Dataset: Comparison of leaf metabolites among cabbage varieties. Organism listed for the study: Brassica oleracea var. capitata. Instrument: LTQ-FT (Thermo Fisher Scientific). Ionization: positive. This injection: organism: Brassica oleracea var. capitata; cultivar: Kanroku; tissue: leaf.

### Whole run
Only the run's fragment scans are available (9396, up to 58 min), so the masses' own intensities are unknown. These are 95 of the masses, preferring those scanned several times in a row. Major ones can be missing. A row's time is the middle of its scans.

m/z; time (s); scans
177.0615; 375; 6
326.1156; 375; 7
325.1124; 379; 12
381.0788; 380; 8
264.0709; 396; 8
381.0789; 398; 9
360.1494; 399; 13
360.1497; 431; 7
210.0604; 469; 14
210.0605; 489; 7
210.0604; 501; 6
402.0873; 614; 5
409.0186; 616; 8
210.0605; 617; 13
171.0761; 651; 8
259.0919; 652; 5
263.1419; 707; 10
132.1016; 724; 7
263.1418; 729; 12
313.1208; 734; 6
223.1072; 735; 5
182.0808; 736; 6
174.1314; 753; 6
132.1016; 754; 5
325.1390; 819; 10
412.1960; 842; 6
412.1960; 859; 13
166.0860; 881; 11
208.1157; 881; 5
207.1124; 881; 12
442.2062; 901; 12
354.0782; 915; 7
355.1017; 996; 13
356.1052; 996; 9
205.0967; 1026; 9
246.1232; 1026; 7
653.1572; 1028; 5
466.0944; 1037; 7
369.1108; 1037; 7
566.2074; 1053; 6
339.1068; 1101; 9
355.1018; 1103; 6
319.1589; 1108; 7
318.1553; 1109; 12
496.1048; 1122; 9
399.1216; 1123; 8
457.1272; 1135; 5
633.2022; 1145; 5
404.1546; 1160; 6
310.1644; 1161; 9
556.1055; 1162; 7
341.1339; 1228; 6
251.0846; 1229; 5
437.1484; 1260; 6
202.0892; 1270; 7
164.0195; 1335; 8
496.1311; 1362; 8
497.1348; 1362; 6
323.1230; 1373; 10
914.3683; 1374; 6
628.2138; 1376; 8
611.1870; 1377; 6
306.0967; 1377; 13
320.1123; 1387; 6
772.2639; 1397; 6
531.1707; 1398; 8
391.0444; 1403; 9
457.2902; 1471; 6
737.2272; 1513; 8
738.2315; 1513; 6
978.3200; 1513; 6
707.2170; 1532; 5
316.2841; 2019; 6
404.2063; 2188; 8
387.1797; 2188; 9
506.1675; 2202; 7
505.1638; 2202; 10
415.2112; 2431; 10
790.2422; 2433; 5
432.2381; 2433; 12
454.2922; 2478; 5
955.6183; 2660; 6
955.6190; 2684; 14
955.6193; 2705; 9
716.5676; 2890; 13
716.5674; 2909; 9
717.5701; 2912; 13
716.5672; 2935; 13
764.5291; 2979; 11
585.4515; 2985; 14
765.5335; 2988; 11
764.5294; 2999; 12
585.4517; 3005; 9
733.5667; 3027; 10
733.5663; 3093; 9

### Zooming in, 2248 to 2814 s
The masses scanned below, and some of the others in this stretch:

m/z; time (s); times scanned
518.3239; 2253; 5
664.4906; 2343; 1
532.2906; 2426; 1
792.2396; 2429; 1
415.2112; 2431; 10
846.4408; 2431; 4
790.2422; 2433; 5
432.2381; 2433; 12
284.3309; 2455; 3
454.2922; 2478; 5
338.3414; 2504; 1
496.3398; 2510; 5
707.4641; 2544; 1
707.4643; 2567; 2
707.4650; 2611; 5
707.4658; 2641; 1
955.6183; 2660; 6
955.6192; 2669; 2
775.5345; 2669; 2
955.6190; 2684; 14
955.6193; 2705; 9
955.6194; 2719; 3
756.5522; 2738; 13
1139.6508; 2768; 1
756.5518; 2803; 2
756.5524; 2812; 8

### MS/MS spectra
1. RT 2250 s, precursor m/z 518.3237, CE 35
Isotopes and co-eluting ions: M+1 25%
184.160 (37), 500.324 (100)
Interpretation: Best ion formula, uncertain: C26H49NO7P+. This scan alone may not settle the call. Some main peaks are unassigned, so the spectrum may be mixed.

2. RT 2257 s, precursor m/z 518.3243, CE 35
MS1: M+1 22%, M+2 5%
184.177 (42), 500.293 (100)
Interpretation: Ion formula C26H49NO7P+; adduct and structure open. Likely class: Glycerophospholipids. This scan alone may not settle the call.

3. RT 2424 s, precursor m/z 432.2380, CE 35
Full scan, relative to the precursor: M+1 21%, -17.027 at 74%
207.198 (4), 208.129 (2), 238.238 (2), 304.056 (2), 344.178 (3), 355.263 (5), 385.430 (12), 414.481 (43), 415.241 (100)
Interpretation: Best ion formula, uncertain: C24H34NO6+. This scan alone may not settle the call. Some main peaks are unassigned, so the spectrum may be mixed.

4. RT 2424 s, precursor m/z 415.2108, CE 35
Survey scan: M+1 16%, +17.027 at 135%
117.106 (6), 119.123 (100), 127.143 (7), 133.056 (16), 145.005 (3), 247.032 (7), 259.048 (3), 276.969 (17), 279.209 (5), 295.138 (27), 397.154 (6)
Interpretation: Best ion formula, uncertain: C24H31O6+. This ion alone may not settle the call. Some main peaks are unassigned, so the spectrum may be mixed.

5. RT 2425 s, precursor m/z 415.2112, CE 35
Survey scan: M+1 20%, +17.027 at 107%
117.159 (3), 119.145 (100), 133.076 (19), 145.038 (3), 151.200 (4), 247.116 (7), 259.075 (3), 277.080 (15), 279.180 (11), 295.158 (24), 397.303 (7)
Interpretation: Best ion formula, uncertain: C24H31O6+. This ion alone may not settle the call. Some main peaks are unassigned, so the spectrum may be mixed.

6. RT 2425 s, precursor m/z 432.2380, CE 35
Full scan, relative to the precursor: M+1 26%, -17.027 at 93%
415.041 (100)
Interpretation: Best ion formula, uncertain: C24H34NO6+. This scan alone may not settle the call. Some main peaks are unassigned, so the spectrum may be mixed.

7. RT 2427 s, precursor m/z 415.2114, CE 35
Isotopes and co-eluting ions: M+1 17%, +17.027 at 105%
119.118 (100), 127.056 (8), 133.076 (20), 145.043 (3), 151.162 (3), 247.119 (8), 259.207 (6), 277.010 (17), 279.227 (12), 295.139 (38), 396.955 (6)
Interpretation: Best ion formula, uncertain: C24H31O6+. This ion alone may not settle the call. Some main peaks are unassigned, so the spectrum may be mixed.

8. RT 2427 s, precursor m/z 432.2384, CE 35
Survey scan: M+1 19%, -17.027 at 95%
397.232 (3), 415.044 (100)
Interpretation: Best ion formula, uncertain: C24H34NO6+. This scan alone may not settle the call. Some main peaks are unassigned, so the spectrum may be mixed.

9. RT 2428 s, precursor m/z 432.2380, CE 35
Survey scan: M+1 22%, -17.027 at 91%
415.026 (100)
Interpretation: Best ion formula, uncertain: C24H34NO6+. This scan alone may not settle the call. Some main peaks are unassigned, so the spectrum may be mixed.

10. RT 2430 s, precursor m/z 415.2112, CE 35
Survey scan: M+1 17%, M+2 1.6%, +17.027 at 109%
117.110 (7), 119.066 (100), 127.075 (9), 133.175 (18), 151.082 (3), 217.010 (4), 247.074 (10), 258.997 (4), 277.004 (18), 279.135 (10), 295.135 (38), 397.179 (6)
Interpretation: Best ion formula, uncertain: C24H31O6+. This ion alone may not settle the call. Some main peaks are unassigned, so the spectrum may be mixed.

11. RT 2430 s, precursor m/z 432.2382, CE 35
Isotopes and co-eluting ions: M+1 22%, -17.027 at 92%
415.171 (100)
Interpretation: Best ion formula, uncertain: C24H34NO6+. This scan alone may not settle the call. Some main peaks are unassigned, so the spectrum may be mixed.

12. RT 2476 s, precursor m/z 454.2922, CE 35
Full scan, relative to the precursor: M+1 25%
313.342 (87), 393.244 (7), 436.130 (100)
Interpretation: Best ion formula, uncertain: C21H45NO7P+. This scan alone may not settle the call. Some main peaks are unassigned, so the spectrum may be mixed.

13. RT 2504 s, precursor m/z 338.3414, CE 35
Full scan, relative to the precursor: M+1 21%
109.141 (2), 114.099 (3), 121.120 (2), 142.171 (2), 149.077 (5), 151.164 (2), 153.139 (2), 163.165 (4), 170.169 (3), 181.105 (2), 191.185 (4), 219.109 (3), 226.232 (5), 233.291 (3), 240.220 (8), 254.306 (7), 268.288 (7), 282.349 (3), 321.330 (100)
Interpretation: Best ion formula, uncertain: C22H44NO+. This scan alone may not settle the call. Some main peaks are unassigned, so the spectrum may be mixed.

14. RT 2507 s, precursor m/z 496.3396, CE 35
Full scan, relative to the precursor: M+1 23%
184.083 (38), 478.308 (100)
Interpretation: Best ion formula, uncertain: C24H51NO7P+. This scan alone may not settle the call.

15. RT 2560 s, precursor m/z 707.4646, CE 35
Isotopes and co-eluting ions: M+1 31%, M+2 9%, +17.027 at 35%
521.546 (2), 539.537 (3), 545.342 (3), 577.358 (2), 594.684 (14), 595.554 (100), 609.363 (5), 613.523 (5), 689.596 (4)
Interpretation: Best ion formula, uncertain: C38H69NaO8P+. This ion alone may not settle the call. Some main peaks are unassigned, so the spectrum may be mixed.

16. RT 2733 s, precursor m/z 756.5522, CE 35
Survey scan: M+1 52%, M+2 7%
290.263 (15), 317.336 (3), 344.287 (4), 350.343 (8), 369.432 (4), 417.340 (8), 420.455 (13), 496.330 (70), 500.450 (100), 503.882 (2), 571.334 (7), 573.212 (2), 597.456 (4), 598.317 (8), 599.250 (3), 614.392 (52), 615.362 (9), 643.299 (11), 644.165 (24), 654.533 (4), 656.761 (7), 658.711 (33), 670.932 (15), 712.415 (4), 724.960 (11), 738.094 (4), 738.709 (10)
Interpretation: Best ion formula, uncertain: C42H79NO8P+.
Peak assignments:
- 571.334: C30H52O8P+
- 420.455: C29H58N+
- 417.340: C27H45O3+
- 350.343: C23H44NO+

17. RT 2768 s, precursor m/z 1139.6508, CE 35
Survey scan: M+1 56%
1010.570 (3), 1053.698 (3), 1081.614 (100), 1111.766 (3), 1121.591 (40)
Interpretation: Tentatively Aureobasidin A, CCC(C)C1NC(=O)C2CCCN2C(=O)C(Cc2ccccc2)N(C)C(=O)C(Cc2ccccc2)NC(=O)C(C(C)C)N(C)C(=O)C(C(C)CC)OC(=O)C(C(C)(C)O)N(C)C(=O)C(CC(C)C)NC(=O)C(C(C)C)N(C)C1=O or a related isomer (C60H92N8O11, [M+K]+). This ion alone may not settle the call.

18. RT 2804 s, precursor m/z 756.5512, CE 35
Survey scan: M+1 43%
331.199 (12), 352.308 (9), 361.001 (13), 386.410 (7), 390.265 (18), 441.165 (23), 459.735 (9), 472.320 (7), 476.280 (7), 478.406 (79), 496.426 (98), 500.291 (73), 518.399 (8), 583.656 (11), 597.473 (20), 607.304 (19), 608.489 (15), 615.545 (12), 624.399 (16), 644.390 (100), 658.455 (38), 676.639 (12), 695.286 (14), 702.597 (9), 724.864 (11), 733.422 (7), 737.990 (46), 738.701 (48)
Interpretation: Best ion formula, uncertain: C42H79NO8P+. This scan alone may not settle the call.

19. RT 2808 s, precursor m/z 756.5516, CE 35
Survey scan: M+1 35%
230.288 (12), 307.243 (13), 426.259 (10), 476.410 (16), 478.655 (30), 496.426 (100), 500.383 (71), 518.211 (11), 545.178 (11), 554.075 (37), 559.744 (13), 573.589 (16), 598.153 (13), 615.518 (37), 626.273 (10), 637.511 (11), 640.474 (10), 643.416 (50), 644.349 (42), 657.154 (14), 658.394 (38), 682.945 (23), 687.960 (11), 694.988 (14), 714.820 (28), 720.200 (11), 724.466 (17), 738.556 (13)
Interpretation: Tentatively the lipid PE 35:0 (C40H80NO8P, [M+Na]+). Some main peaks are unassigned, so the spectrum may be mixed.

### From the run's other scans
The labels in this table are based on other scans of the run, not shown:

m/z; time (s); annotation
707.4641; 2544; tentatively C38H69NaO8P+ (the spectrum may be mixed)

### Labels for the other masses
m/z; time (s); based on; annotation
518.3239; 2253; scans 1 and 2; tentatively C26H49NO7P+ (the spectrum may be mixed)
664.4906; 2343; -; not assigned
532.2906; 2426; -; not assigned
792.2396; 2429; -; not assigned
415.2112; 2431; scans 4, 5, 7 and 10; tentatively C24H31O6+ (the spectrum may be mixed)
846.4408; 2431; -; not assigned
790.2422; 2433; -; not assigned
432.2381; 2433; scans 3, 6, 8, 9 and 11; tentatively C24H34NO6+ (the spectrum may be mixed)
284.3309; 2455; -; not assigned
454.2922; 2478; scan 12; tentatively C21H45NO7P+ (the spectrum may be mixed)
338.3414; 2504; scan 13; tentatively C22H44NO+ (the spectrum may be mixed)
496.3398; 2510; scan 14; tentatively C24H51NO7P+
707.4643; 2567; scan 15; tentatively C38H69NaO8P+ (the spectrum may be mixed)
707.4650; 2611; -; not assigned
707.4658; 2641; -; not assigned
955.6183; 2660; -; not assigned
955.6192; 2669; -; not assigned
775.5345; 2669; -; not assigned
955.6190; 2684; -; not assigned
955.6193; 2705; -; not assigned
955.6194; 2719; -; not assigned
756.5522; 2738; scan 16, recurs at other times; tentatively C42H79NO8P+ (perhaps background, or a peak's tail)
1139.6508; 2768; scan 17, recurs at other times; tentatively Aureobasidin A or an isomer, C60H92N8O11 [M+K]+ (perhaps background, or a peak's tail)
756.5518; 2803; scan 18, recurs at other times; tentatively C42H79NO8P+ (perhaps background, or a peak's tail)
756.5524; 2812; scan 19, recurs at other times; tentatively PE 35:0, C40H80NO8P [M+Na]+ (the spectrum may be mixed) (perhaps background, or a peak's tail)